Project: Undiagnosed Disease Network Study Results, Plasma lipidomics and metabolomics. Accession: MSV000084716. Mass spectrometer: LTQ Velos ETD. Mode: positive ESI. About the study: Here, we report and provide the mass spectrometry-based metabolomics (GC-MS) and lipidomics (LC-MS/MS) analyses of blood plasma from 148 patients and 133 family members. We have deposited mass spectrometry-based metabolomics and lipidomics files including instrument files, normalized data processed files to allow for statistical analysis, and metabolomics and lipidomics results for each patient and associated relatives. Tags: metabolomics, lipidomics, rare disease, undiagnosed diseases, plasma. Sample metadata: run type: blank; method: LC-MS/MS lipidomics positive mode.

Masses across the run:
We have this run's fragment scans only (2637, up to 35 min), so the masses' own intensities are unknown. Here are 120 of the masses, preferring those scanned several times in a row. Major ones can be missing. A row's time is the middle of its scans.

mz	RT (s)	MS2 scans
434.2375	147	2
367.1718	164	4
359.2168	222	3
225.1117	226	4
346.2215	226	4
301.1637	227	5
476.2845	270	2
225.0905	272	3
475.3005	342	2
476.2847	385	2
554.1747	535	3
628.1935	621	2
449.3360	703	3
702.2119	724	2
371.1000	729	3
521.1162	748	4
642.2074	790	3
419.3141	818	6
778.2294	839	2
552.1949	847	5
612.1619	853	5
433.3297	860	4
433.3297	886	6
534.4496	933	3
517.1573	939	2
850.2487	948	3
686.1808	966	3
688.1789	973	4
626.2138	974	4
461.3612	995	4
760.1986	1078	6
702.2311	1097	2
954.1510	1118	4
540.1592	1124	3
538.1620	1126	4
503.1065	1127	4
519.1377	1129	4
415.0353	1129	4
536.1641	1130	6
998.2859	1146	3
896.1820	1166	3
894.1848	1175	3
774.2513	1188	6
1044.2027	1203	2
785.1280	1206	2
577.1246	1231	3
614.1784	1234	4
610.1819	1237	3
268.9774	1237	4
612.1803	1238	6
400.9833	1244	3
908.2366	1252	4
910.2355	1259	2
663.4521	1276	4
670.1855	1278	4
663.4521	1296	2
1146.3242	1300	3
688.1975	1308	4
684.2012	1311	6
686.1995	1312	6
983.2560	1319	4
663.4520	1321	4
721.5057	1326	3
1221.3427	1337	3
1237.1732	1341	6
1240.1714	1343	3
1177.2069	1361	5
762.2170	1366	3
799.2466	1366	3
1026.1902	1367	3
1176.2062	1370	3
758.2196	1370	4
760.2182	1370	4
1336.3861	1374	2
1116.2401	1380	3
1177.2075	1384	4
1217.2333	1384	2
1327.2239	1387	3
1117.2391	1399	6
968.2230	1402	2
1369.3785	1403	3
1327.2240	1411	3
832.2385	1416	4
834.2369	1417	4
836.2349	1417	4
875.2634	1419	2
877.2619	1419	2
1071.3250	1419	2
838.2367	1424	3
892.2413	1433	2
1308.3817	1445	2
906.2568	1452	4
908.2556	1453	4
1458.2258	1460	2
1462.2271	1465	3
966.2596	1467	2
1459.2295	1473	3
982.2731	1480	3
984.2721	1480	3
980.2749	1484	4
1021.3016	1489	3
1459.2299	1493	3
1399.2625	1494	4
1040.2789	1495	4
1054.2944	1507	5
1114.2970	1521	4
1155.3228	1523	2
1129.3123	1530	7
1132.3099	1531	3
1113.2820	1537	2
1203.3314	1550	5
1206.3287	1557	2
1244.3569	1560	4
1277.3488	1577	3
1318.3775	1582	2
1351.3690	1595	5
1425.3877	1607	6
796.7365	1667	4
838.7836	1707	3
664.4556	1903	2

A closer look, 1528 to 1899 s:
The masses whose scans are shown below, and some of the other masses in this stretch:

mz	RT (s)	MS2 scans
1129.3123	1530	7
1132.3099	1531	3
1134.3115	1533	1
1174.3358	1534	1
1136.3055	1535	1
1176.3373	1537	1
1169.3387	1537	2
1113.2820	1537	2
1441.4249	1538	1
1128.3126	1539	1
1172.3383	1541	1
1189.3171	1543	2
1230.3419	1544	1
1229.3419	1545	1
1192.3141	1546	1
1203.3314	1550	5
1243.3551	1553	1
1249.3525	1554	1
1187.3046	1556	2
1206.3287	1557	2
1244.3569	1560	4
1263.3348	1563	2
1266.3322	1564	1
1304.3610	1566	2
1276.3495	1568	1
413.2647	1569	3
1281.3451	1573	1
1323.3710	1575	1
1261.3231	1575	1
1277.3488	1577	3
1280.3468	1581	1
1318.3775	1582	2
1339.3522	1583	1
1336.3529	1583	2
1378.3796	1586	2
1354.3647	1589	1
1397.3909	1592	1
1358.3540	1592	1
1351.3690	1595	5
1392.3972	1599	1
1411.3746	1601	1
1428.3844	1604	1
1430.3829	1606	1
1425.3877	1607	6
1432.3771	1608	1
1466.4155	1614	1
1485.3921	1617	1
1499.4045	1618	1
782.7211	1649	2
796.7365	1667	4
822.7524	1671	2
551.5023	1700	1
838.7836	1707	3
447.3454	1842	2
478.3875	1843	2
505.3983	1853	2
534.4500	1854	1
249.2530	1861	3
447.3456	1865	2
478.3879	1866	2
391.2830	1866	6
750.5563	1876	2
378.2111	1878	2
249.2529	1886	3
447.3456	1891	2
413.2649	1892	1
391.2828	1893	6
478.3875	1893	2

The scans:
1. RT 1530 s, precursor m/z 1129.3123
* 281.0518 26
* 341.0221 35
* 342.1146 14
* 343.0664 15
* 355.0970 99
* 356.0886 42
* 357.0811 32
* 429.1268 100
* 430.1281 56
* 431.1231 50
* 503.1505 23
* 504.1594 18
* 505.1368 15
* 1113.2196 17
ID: Reads as siloxane background ion. A better scan would help confirm this.

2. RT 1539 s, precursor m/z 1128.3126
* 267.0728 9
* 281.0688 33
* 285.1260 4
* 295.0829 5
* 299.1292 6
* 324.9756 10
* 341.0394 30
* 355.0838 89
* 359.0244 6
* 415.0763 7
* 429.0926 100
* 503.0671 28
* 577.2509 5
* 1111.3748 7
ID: Reads as siloxane background ion. A better scan would help confirm this.

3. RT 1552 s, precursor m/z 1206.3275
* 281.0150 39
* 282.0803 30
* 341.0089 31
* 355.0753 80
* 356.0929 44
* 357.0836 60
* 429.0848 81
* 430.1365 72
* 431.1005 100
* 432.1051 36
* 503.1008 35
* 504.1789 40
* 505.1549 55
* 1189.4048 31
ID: Reads as siloxane background ion. A better scan would help confirm this.

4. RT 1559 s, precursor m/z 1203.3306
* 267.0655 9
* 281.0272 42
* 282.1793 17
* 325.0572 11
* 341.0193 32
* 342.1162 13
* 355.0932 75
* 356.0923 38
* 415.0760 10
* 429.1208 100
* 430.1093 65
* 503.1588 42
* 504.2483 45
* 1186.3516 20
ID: Reads as siloxane background ion. A better scan would help confirm this.

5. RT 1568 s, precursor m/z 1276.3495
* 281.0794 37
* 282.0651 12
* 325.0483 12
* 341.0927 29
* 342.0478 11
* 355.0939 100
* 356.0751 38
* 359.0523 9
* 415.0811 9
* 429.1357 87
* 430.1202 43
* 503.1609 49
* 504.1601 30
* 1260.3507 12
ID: Reads as siloxane background ion. A better scan would help confirm this.

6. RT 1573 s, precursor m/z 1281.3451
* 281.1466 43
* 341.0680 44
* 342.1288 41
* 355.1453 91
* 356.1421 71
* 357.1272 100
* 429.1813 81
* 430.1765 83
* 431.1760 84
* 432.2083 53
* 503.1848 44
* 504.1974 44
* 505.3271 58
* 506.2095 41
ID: Reads as siloxane background ion. A better scan would help confirm this.

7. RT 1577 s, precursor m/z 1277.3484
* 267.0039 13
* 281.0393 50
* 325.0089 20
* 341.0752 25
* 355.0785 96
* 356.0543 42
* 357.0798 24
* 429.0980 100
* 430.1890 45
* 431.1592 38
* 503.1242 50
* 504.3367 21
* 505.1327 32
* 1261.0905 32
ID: Reads as siloxane background ion. A better scan would help confirm this.

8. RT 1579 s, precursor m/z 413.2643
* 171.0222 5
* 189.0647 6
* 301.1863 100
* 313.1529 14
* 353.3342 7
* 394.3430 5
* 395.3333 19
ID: Best ion formula, uncertain: C24H38NaO4+. A better scan would help confirm this.

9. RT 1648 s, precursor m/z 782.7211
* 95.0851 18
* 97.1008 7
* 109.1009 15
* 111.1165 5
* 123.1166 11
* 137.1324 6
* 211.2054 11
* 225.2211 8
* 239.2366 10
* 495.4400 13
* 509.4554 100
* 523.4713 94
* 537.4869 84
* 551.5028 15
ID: [M+NH4]+ of TG 45:0, C48H92O6 (rule-based lipid annotation). Only the total of carbons and double bonds is known.
Annotated peaks:
95.0851 C7H11+
97.1008 C7H13+
109.1009 C8H13+
111.1165 C8H15+
123.1166 C9H15+
137.1324 C10H17+
211.2054 C14H27O+
225.2211 C15H29O+
239.2366 C16H31O+
495.4400 C31H59O4+
509.4554 C32H61O4+
523.4713 C33H63O4+
537.4869 C34H65O4+
551.5028 C35H67O4+

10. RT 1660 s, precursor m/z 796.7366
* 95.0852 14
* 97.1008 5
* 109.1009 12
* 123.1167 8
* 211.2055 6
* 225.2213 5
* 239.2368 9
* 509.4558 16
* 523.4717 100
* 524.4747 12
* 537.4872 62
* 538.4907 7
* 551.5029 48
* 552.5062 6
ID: Level 3: TG 46:0 | C49H94O6 | [M+NH4]+.
Annotated peaks:
95.0852 C7H11+
97.1008 C7H13+
109.1009 C8H13+
123.1167 C9H15+
211.2055 C14H27O+
225.2213 C15H29O+
239.2368 C16H31O+
509.4558 C32H61O4+
523.4717 C33H63O4+
537.4872 C34H65O4+
551.5029 C35H67O4+

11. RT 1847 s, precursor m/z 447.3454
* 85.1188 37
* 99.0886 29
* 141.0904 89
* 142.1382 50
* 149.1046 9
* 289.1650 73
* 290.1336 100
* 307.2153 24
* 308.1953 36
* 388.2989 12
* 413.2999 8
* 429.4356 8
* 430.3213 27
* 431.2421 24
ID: Best ion formula, uncertain: C28H47O4+. A better scan would help confirm this. Some main peaks are unassigned, so the spectrum may be mixed.

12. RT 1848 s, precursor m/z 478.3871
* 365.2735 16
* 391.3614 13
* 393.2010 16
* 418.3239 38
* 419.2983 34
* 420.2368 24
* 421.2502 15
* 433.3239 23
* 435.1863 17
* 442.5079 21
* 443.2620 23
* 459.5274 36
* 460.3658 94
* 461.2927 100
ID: Best ion formula, uncertain: C29H52NO4+. A better scan would help confirm this.

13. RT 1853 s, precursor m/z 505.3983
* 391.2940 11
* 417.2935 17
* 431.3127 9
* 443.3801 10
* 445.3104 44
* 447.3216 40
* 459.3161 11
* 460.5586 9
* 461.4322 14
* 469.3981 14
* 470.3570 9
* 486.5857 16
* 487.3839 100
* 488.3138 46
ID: Best ion formula, uncertain: C30H53N2O4+. A better scan would help confirm this.

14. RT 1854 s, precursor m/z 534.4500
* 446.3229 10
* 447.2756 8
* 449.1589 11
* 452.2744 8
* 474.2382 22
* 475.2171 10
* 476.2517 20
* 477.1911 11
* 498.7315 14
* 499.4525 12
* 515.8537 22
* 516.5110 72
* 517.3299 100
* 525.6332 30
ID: Best ion formula, uncertain: C33H60NO4+. A better scan would help confirm this. Some main peaks are unassigned, so the spectrum may be mixed.

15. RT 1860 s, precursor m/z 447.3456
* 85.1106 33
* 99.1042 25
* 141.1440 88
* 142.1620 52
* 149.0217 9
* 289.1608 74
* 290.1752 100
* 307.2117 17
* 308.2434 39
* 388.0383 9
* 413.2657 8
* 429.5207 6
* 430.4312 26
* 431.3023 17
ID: Best ion formula, uncertain: C28H47O4+. A better scan would help confirm this. Some main peaks are unassigned, so the spectrum may be mixed.

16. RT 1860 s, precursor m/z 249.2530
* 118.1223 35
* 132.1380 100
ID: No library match. Formula: undetermined. Small ions: 132.1380 C7H18NO+, 118.1223 C6H16NO+.

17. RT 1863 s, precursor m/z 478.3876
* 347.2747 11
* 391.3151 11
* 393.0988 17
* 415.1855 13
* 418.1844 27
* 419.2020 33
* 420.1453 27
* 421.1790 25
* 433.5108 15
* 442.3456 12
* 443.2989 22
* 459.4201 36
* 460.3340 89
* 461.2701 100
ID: Best ion formula, uncertain: C29H52NO4+. A better scan would help confirm this. Some main peaks are unassigned, so the spectrum may be mixed.

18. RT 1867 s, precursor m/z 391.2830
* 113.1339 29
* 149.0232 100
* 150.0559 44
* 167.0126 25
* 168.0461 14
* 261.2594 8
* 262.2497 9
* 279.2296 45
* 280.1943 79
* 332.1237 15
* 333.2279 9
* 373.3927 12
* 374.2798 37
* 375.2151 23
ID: C24H39O4+; most likely C24H38O4 as [M+H]+. No structure assigned.

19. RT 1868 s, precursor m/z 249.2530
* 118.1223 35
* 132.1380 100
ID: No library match. Formula: undetermined. Small ions: 132.1380 C7H18NO+, 118.1223 C6H16NO+.

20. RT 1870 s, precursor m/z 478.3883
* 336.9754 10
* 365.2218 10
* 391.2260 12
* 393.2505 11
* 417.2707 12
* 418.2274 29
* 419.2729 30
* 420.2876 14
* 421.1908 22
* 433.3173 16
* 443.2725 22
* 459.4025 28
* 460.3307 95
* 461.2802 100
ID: Best ion formula, uncertain: C29H52NO4+. A better scan would help confirm this. Some main peaks are unassigned, so the spectrum may be mixed.

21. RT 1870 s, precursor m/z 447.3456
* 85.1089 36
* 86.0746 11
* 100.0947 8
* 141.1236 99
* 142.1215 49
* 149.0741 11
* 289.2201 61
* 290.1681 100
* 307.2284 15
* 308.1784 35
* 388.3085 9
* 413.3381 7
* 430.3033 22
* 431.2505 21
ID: Best ion formula, uncertain: C28H47O4+. Some main peaks are unassigned, so the spectrum may be mixed.

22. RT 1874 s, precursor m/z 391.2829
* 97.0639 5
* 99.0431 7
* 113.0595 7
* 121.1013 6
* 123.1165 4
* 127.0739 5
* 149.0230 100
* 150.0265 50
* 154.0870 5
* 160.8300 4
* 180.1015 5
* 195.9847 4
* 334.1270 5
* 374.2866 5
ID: [M+H]+ of C24H38O4; a weak lead is Dioctyl Phthalate, CCCCCCCCOC(=O)c1ccccc1C(=O)OCCCCCCCC or something close to it. Likely class: Benzene and substituted derivatives.
Annotated peaks:
97.0639 C6H9O+
99.0431 C5H7O2+
113.0595 C6H9O2+
121.1013 C9H13+
123.1165 C9H15+
149.0230 C8H5O3+

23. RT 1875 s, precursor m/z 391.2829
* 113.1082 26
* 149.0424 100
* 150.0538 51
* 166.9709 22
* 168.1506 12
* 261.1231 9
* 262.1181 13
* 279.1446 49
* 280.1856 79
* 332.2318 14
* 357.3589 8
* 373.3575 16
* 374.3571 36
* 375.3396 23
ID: The ion is C24H39O4+. A better scan would help confirm this. Some main peaks are unassigned, so the spectrum may be mixed.

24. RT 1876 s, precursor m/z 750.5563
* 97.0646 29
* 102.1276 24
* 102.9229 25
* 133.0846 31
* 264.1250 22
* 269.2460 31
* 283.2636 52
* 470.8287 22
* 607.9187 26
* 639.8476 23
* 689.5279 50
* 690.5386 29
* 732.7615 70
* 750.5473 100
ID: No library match. Formula: undetermined. Small ions: 102.1276 C6H16N+, 97.0646 C6H9O+.

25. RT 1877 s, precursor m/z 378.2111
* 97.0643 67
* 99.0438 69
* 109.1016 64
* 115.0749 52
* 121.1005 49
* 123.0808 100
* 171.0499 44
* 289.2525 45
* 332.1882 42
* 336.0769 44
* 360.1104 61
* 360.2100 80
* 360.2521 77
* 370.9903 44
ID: Best ion formula, uncertain: C17H32NO8+. This spectrum alone may not be enough to confirm it.

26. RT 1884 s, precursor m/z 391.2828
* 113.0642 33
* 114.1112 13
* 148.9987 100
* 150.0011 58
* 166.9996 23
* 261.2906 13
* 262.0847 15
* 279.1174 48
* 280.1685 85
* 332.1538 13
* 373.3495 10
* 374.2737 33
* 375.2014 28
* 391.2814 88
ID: Best ion formula, uncertain: C24H39O4+. A better scan would help confirm this. Some main peaks are unassigned, so the spectrum may be mixed.

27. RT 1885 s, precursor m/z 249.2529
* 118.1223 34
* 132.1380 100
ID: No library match. Formula: undetermined. Small ions: 132.1380 C7H18NO+, 118.1223 C6H16NO+.

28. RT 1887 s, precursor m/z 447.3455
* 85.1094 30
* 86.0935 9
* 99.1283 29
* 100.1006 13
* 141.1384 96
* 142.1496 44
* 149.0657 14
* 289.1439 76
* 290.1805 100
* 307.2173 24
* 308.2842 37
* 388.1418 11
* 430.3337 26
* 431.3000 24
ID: Best ion formula, uncertain: C28H47O4+. A better scan would help confirm this. Some main peaks are unassigned, so the spectrum may be mixed.

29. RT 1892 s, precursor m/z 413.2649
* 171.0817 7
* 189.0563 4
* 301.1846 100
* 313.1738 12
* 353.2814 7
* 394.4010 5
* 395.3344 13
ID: Best ion formula, uncertain: C24H38NaO4+. A better scan would help confirm this.

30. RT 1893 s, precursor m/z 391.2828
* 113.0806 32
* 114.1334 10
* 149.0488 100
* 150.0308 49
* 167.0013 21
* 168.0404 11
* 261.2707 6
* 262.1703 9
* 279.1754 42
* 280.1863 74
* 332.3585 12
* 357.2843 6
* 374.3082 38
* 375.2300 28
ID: The ion is C24H39O4+. A better scan would help confirm this. Some main peaks are unassigned, so the spectrum may be mixed.

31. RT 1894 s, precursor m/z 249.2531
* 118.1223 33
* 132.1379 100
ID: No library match. Formula: undetermined. Small ions: 132.1379 C7H18NO+, 118.1223 C6H16NO+.

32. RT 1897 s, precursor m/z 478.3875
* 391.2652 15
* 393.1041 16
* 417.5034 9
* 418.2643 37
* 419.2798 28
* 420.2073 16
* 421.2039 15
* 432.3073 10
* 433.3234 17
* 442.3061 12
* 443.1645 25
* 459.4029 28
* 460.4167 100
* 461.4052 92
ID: Best ion formula, uncertain: C29H52NO4+. A better scan would help confirm this. Some main peaks are unassigned, so the spectrum may be mixed.

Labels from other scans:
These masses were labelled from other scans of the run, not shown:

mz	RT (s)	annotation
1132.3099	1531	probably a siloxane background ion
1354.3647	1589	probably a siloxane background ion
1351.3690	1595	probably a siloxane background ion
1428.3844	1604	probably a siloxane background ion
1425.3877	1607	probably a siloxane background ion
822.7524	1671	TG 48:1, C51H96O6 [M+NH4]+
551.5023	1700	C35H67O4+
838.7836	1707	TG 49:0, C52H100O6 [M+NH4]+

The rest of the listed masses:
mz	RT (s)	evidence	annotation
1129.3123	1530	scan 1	probably a siloxane background ion
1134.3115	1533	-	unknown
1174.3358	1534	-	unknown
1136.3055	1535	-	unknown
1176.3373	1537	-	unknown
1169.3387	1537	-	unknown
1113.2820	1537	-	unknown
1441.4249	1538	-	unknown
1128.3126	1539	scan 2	probably a siloxane background ion
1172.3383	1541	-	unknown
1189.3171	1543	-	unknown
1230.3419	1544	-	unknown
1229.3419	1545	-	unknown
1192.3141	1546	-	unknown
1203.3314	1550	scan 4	probably a siloxane background ion
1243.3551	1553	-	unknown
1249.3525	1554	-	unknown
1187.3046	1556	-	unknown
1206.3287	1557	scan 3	probably a siloxane background ion
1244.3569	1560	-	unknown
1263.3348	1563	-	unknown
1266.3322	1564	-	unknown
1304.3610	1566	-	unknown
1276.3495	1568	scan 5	probably a siloxane background ion
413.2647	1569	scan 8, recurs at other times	tentatively C24H38NaO4+ (perhaps background, or a peak's tail)
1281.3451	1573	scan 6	probably a siloxane background ion
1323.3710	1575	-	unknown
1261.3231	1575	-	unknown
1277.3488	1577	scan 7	probably a siloxane background ion
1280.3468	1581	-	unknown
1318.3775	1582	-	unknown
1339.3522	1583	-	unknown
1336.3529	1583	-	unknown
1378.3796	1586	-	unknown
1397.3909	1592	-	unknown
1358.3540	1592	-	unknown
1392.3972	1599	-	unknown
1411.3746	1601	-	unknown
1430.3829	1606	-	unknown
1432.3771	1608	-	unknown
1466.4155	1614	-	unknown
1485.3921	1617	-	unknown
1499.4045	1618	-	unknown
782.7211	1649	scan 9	TG 45:0, C48H92O6 [M+NH4]+
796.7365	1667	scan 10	TG 46:0, C49H94O6 [M+NH4]+
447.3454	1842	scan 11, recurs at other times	tentatively C28H47O4+ (the spectrum may be mixed) (perhaps background, or a peak's tail)
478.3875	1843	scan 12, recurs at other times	tentatively C29H52NO4+ (perhaps background, or a peak's tail)
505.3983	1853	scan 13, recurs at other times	tentatively C30H53N2O4+ (perhaps background, or a peak's tail)
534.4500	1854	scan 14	tentatively C33H60NO4+ (the spectrum may be mixed)
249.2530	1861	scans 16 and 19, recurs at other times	unknown (perhaps background, or a peak's tail)
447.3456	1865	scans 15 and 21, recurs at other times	tentatively C28H47O4+ (the spectrum may be mixed) (perhaps background, or a peak's tail)
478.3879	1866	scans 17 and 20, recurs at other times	tentatively C29H52NO4+ (the spectrum may be mixed) (perhaps background, or a peak's tail)
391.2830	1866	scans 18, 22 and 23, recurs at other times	tentatively Dioctyl Phthalate or an isomer, C24H38O4 [M+H]+, usually a lab contaminant (perhaps background, or a peak's tail)
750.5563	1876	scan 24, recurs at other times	unknown (perhaps background, or a peak's tail)
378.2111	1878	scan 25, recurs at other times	tentatively C17H32NO8+ (perhaps background, or a peak's tail)
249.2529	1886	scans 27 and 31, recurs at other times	unknown (perhaps background, or a peak's tail)
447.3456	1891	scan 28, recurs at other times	tentatively C28H47O4+ (the spectrum may be mixed) (perhaps background, or a peak's tail)
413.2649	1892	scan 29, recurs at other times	tentatively C24H38NaO4+ (perhaps background, or a peak's tail)
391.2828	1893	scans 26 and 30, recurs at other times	tentatively C24H39O4+ (the spectrum may be mixed) (perhaps background, or a peak's tail)
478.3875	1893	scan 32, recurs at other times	tentatively C29H52NO4+ (the spectrum may be mixed) (perhaps background, or a peak's tail)